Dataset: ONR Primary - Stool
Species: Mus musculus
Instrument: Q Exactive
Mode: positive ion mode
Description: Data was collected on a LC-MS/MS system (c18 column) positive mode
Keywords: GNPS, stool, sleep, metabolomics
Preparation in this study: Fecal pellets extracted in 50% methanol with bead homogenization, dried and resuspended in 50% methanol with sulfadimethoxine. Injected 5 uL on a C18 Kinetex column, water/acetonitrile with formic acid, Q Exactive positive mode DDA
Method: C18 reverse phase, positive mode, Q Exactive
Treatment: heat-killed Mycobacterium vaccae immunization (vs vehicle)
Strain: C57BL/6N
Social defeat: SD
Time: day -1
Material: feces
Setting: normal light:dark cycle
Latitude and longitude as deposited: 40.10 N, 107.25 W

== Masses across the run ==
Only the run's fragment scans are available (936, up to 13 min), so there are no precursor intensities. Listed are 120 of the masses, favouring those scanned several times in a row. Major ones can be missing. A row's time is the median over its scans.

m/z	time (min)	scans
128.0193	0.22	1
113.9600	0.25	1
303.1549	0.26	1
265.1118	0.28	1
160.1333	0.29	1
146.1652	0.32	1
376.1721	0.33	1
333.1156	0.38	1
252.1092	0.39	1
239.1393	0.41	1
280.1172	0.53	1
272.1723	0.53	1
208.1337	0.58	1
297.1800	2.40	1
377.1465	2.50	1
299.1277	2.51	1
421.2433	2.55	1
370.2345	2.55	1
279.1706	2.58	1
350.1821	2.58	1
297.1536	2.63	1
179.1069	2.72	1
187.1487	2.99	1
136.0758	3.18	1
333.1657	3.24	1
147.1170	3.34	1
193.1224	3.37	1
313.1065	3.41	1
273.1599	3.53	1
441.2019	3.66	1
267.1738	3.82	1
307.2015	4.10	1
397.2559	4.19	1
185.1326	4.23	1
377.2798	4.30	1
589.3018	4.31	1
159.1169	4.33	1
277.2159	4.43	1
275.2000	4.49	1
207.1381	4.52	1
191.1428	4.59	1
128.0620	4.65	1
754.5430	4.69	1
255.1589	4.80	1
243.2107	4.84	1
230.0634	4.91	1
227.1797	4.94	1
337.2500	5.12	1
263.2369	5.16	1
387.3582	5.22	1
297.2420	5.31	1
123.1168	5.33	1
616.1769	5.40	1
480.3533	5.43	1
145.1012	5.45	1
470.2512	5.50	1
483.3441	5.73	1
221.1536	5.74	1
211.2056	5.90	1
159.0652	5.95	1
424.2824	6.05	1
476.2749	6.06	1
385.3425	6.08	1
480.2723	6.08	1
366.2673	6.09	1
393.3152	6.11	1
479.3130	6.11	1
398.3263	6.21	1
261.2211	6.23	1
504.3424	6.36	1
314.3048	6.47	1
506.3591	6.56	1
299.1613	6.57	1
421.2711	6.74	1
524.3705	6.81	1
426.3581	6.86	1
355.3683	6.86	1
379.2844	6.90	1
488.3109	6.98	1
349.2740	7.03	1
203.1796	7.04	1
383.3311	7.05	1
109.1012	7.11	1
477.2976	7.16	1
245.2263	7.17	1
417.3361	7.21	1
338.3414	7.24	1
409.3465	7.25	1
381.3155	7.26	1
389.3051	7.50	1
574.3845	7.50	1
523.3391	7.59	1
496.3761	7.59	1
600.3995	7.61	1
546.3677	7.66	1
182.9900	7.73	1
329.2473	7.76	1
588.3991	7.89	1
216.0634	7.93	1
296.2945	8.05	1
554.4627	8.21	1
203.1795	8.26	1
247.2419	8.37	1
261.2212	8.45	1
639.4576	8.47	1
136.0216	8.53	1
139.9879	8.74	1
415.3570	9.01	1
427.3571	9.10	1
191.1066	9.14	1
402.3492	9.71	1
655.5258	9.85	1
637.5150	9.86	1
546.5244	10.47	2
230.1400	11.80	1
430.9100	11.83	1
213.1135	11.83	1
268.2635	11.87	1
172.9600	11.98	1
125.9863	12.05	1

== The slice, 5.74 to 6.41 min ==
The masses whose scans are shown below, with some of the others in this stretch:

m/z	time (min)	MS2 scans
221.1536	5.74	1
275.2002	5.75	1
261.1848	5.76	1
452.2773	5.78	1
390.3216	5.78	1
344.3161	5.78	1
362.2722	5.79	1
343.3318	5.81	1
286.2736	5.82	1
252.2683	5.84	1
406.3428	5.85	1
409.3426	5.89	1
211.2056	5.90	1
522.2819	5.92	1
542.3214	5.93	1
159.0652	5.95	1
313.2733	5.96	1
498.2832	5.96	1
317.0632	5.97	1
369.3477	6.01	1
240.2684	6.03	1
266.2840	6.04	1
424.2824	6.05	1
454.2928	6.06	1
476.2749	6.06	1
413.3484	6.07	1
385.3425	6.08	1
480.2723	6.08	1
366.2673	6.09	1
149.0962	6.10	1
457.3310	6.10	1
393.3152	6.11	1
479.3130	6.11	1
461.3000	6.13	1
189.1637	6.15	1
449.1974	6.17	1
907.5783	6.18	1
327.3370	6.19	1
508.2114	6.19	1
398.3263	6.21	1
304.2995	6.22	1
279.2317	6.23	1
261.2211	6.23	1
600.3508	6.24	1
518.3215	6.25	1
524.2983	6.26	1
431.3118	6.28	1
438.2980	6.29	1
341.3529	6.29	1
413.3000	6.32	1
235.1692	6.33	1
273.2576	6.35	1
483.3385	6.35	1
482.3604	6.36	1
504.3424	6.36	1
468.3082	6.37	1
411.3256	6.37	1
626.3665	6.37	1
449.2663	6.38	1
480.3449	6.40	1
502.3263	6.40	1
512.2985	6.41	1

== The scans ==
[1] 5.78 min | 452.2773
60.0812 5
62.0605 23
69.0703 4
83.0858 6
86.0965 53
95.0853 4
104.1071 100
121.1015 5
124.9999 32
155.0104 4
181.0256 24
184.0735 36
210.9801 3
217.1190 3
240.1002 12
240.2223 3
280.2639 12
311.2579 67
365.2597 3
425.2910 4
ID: Ion formula C21H43NO7P+; adduct and structure open. Class: Glycerophospholipids.

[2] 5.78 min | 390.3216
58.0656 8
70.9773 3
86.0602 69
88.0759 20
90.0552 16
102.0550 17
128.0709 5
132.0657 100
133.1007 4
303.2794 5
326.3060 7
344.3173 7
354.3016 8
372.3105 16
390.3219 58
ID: Peaks explained: 132.0657 C5H10NO3+, 88.0759 C4H10NO+, 86.0602 C4H8NO+. C21H44NO5+; most likely C21H43NO5 as [M+H]+. No structure assigned.
Candidates for C21H43NO5 [M+H]+, with the chance of each: CCCCCCCCCCCCCCC(O)C(O)C(CO)NC(C)C(=O)O (in silico), p=0.18; other, p=0.82

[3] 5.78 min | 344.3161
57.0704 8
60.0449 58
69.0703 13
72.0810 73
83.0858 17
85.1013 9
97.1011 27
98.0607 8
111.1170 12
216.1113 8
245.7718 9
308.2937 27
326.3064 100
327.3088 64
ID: Losses from the precursor: H2O to 326.3064. Assigned ions: 326.3064 C20H40NO2+, 97.1011 C7H13+, 72.0810 C4H10N+, 60.0449 C2H6NO+. A weak lead: Cer 20:0;O2, C20H41NO3, [M+H]+.

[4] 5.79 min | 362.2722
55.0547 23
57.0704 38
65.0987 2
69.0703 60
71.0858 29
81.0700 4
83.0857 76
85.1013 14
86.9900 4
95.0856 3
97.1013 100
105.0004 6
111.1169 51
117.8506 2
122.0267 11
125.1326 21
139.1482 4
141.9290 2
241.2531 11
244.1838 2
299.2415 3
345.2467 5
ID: Fragment formulas: 111.1169 C8H15+, 97.1013 C7H13+, 83.0857 C6H11+, 69.0703 C5H9+. C19H40NO3S+; most likely C19H39NO3S as [M+H]+. No structure assigned. Class: Carboxylic acids and derivatives.

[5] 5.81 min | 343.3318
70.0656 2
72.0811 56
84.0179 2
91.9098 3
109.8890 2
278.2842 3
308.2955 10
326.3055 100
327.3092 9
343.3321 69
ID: Peaks explained: 326.3055 C20H40NO2+, 308.2955 C20H38NO+, 72.0811 C4H10N+. C20H43N2O2+; most likely C20H42N2O2 as [M+H]+. No structure assigned. Class: Fatty Acyls.
Candidates for C20H42N2O2 [M+H]+, with the chance of each: NCCCCNC(=O)CCCCCCCCCCCCCCCO (in silico), p=0.17; CCCCCCC(O)CCCCCCCCC(=O)NCCCCN (in silico), p=0.04; other, p=0.79

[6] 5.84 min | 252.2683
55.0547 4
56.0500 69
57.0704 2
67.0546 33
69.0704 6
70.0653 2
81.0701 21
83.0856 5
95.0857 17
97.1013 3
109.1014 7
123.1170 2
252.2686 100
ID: Fragments: 109.1014 C8H13+, 95.0857 C7H11+, 81.0701 C6H9+, 69.0704 C5H9+, 67.0546 C5H7+, 56.0500 C3H6N+. Ion formula C17H34N+; adduct and structure open.

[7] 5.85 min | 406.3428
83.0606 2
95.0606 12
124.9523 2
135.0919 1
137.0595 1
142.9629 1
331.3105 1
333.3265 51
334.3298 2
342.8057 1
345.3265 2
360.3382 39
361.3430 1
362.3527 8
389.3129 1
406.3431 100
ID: Fragment formulas: 362.3527 C23H44N3+, 360.3382 C23H42N3+, 333.3265 C22H41N2+, 95.0606 C5H7N2+, 83.0606 C4H7N2+. C24H44N3O2+; most likely C24H43N3O2 as [M+H]+. No structure assigned. Class: Carboxylic acids and derivatives.

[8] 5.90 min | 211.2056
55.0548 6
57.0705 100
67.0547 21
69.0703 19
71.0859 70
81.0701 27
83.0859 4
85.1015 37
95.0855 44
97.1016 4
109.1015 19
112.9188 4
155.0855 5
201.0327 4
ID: Fragments: 95.0855 C7H11+, 85.1015 C6H13+, 71.0859 C5H11+, 57.0705 C4H9+. Ion formula C14H27O+; adduct and structure open. Class: Fatty Acyls.

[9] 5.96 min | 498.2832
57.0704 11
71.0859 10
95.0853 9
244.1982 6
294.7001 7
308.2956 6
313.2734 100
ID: Peaks explained: 313.2734 C19H37O3+, 71.0859 C5H11+, 57.0704 C4H9+. Ion formula C22H45NO9P+; adduct and structure open. Class: Glycerophospholipids.

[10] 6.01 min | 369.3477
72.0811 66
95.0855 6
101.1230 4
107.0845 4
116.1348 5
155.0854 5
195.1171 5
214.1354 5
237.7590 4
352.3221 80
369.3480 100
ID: Assigned ions: 352.3221 C22H42NO2+, 95.0855 C7H11+, 72.0811 C4H10N+. C22H45N2O2+; most likely C22H44N2O2 as [M+H]+. No structure assigned.

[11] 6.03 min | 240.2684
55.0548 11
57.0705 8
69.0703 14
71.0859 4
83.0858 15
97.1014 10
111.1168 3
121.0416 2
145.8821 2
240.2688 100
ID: Assigned product ions: 83.0858 C6H11+, 69.0703 C5H9+, 55.0548 C4H7+. Ion formula C16H34N+; adduct and structure open.

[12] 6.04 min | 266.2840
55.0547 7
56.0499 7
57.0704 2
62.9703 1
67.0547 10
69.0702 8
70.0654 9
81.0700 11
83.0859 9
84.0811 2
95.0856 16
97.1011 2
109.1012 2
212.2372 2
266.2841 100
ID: Assigned ions: 95.0856 C7H11+, 83.0859 C6H11+, 81.0700 C6H9+, 67.0547 C5H7+. Ion formula C18H36N+; adduct and structure open.

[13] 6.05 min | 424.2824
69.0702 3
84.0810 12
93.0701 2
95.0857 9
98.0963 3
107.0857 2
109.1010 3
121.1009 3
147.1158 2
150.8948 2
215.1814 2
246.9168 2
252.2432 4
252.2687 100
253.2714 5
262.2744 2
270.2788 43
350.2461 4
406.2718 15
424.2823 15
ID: Assigned ions: 406.2718 C20H41NO5P+, 270.2788 C17H36NO+, 252.2687 C17H34N+. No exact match. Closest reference: LPE O-16:1 ([M+H]+ 438.2979), shifted by -14.0157 (-CH2). 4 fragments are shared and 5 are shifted. Likely C20H42NO6P, observed as [M+H]+. Likely change: one CH2 fewer (demethylated form or lower homolog). Treat the relationship as a lead only.

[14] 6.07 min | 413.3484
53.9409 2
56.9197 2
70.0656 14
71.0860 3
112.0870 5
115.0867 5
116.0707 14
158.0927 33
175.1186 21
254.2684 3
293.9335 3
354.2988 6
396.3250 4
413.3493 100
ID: Peaks explained: 175.1186 C6H15N4O2+, 158.0927 C6H12N3O2+, 116.0707 C5H10NO2+, 115.0867 C5H11N2O+, 112.0870 C5H10N3+, 70.0656 C4H8N+. [M+H]+ of C22H44N4O3. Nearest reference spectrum C16:0 N-Acyl Arginine, CCCCCCCCCCCCCCCC(=O)NC(CCCN=C(N)N)C(=O)O; the fit is partial, so an isomer is as likely. Branching and double-bond position are not determined by this spectrum.

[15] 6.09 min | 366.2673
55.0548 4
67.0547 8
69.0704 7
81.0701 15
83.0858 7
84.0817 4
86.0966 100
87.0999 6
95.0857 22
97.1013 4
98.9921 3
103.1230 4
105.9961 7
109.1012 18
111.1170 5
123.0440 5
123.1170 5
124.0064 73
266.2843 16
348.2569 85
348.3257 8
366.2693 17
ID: Fragments: 348.2569 C18H38NO3S+, 86.0966 C5H12N+. C18H40NO4S+; most likely C18H39NO4S as [M+H]+. No structure assigned. Class: Organic sulfonic acids and derivatives.
Candidates for C18H39NO4S [M+H]+, with the chance of each: 2-amino-3-hydroxy-octadecane-1-sulfonate, CCCCCCCCCCCCCCCC(O)C(N)CS(=O)(=O)O, p=0.49; other, p=0.51

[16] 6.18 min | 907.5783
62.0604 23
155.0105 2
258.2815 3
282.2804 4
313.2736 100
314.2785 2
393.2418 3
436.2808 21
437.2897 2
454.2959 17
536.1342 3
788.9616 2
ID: Assigned ions: 454.2959 C28H40NO4+, 313.2736 C19H37O3+, 282.2804 C18H36NO+, 62.0604 C2H8NO+. Ion formula C42H89N2O14P2+; adduct and structure open. Class: Glycerophospholipids.

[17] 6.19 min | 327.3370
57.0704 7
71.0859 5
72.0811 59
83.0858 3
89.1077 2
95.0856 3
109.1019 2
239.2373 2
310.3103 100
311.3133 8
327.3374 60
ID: Assigned ions: 310.3103 C20H40NO+, 95.0856 C7H11+, 72.0811 C4H10N+, 71.0859 C5H11+. Putatively palmitoylputrescine (C20H42N2O, [M+H]+): C(N)CCCNC(=O)CCCCCCCCCCCCCCC Branching and double-bond position are not determined by this spectrum. Compound class: Lipids and lipid-like molecules / Fatty Acyls.

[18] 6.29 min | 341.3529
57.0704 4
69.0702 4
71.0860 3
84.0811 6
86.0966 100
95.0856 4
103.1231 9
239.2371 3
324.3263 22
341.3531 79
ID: Assigned product ions: 324.3263 C21H42NO+, 103.1231 C5H15N2+, 86.0966 C5H12N+, 84.0811 C5H10N+. C21H45N2O+; most likely C21H44N2O as [M+H]+. No structure assigned. Class: Fatty Acyls.
Candidates for C21H44N2O [M+H]+, with the chance of each: N-(5-aminopentyl)hexadecanamide, CCCCCCCCCCCCCCCC(=O)NCCCCCN (in silico), p=0.11; other, p=0.89

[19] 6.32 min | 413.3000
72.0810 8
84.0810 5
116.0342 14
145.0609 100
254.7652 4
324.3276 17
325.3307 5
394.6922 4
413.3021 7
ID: Best ion formula, uncertain: C22H41N2O5+. A better scan would help confirm this.

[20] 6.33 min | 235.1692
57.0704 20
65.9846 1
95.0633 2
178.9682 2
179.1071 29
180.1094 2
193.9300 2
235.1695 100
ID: Losses from the precursor: C4H8 to 179.1071. Fragments: 179.1071 C11H15O2+, 57.0704 C4H9+. Tentatively 3,5-Ditert-butyl-4-hydroxybenzaldehyde, CC(C)(C)c1cc(C=O)cc(C(C)(C)C)c1O (C15H22O2, [M+H]+).
Candidates for C15H22O2 [M+H]+, with the chance of each: 3,5-Ditert-butyl-4-hydroxybenzaldehyde, CC(C)(C)c1cc(C=O)cc(C(C)(C)C)c1O, p=0.69; 3,5-Di-tert-butylsalicylaldehyde, CC(C)(C)c1cc(C=O)c(O)c(C(C)(C)C)c1, p=0.19; 3,5-Di-tert-butylbenzoic acid, CC(C)(C)c1cc(C(=O)O)cc(C(C)(C)C)c1, p=0.03; other, p=0.09

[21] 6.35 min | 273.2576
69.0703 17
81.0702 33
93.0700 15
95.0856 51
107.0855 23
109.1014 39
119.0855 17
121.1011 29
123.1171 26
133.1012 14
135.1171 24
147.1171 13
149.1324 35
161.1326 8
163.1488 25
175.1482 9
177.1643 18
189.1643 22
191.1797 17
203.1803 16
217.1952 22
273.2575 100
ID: Fragment formulas: 149.1324 C11H17+, 109.1014 C8H13+, 95.0856 C7H11+, 81.0702 C6H9+. Ion formula C20H33+; adduct and structure open.

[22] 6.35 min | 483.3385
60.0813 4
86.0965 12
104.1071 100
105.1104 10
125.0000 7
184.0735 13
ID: Low-mass fragments fit 104.1071 C5H14NO+, 86.0965 C5H12N+. No confident formula. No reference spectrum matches.

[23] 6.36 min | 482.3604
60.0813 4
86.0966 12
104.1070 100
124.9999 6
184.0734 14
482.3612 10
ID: Marker ions: 184.0734 phosphocholine head group, 104.1070 choline. C24H52NO6P, seen as [M+H]+: LPC O-16:0. (ether lysophosphatidylcholine)

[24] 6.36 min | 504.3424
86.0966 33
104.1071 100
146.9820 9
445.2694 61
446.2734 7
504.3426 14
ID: Elutes with scan 23, and the two masses fit one molecule, C24H52NO6P, as [M+H]+ there and [M+Na]+ here. Losses from the precursor: C3H9N to 445.2694. Fragment formulas: 445.2694 C21H43NaO6P+, 146.9820 C2H5NaO4P+, 104.1071 C5H14NO+, 86.0966 C5H12N+. A weak lead: LPC O-16:0, C24H52NO6P, [M+Na]+.

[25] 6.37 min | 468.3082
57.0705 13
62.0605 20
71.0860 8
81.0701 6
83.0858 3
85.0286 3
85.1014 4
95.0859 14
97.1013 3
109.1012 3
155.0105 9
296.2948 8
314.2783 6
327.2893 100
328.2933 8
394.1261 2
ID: Fragment formulas: 327.2893 C20H39O3+, 95.0859 C7H11+, 62.0605 C2H8NO+. Lipid: LPE 17:0 (C22H46NO7P, [M+H]+). Branching and the place of the chain on the backbone are not determined.

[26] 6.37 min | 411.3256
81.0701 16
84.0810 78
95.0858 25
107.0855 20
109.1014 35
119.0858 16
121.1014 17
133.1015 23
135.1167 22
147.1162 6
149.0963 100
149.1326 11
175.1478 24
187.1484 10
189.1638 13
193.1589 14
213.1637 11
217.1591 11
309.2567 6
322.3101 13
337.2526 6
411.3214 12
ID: Low-mass fragments fit 149.0963 C10H13O+, 133.1015 C10H13+, 109.1014 C8H13+, 95.0858 C7H11+, 84.0810 C5H10N+. No confident formula. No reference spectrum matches.

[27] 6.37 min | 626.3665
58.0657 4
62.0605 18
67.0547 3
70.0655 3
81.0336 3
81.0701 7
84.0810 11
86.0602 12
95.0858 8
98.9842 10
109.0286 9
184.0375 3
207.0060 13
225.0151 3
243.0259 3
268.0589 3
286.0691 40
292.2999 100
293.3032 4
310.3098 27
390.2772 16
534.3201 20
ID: Assigned ions: 292.2999 C20H38N+, 286.0691 C8H17NO8P+. Best ion formula, uncertain: C29H57NO11P+.

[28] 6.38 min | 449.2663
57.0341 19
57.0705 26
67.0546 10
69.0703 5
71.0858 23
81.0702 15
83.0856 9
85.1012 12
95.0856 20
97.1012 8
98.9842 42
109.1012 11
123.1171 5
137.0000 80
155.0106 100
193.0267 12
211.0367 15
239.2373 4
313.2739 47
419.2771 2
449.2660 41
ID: Low-mass fragments fit 95.0856 C7H11+, 81.0702 C6H9+, 71.0858 C5H11+, 57.0705 C4H9+, 57.0341 C3H5O+. Ranked ion formulas (unconfirmed): C22H42O7P+ 0.35. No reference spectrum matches.

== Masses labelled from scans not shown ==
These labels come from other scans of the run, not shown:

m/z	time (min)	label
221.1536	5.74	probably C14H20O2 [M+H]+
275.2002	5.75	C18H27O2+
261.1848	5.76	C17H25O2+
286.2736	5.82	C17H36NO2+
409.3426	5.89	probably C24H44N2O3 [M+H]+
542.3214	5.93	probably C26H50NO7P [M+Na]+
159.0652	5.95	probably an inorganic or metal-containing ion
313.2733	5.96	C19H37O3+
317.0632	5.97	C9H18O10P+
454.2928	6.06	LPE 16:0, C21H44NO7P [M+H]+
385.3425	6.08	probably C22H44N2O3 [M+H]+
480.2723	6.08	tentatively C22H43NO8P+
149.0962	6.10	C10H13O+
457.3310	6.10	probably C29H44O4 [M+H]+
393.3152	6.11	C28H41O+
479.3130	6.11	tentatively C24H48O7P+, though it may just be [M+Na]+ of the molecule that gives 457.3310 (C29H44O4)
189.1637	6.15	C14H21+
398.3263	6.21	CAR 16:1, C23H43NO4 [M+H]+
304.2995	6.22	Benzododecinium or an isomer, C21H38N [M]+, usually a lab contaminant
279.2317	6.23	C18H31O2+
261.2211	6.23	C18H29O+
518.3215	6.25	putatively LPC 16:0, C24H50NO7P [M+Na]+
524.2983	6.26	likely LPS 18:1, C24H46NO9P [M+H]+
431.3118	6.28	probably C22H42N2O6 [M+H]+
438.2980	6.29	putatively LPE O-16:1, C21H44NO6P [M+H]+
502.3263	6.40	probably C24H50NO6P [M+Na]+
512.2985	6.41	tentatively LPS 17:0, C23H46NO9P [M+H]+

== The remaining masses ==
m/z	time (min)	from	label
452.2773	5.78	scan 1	C21H43NO7P+
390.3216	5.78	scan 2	probably C21H43NO5 [M+H]+
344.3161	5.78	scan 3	tentatively Cer 20:0;O2, C20H41NO3 [M+H]+
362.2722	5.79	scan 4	probably C19H39NO3S [M+H]+
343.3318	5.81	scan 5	probably C20H42N2O2 [M+H]+
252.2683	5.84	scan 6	C17H34N+
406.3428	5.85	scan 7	probably C24H43N3O2 [M+H]+
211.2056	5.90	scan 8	C14H27O+
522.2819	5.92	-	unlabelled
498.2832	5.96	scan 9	C22H45NO9P+
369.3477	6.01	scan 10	probably C22H44N2O2 [M+H]+
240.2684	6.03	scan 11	C16H34N+
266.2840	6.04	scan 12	C18H36N+
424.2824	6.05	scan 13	probably C20H42NO6P [M+H]+
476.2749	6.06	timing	probably [M+Na]+ of the molecule that gives 454.2928 (LPE 16:0)
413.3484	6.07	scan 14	tentatively C16:0 N-Acyl Arginine or an isomer, C22H44N4O3 [M+H]+
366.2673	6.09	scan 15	probably C18H39NO4S [M+H]+
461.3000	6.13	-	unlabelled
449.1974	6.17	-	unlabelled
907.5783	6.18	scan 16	C42H89N2O14P2+
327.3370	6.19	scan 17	putatively palmitoylputrescine or an isomer, C20H42N2O [M+H]+
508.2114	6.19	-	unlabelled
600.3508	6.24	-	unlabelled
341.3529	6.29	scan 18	probably C21H44N2O [M+H]+
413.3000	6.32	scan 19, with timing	probably [M+H-H2O]+ of the molecule that gives 431.3118 (C22H42N2O6)
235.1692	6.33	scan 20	tentatively 3,5-Ditert-butyl-4-hydroxybenzaldehyde, C15H22O2 [M+H]+, usually a lab contaminant
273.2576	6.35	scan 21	C20H33+
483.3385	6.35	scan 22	unlabelled
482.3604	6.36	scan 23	putatively LPC O-16:0, C24H52NO6P [M+H]+
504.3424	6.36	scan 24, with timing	probably [M+Na]+ of the molecule that gives 482.3604 (putatively LPC O-16:0)
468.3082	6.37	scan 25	LPE 17:0, C22H46NO7P [M+H]+
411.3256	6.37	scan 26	unlabelled
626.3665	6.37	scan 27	tentatively C29H57NO11P+
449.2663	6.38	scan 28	unlabelled
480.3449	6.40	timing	probably [M+H]+ of the molecule that gives 502.3263 (C24H50NO6P)

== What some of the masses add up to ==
- At 6.06 min, 2 masses probably come from one molecule, LPE 16:0 (C21H44NO7P): 454.2928 [M+H]+ and 476.2749 [M+Na]+.
- At 6.28 min, 2 masses probably come from one molecule, C22H42N2O6: 431.3118 [M+H]+ and 413.3000 [M+H-H2O]+.
- At 6.36 min, 2 masses probably come from one molecule, putatively LPC O-16:0 (C24H52NO6P): 482.3604 [M+H]+ and 504.3424 [M+Na]+.
- At 6.40 min, 2 masses probably come from one molecule, C24H50NO6P: 502.3263 [M+Na]+ and 480.3449 [M+H]+.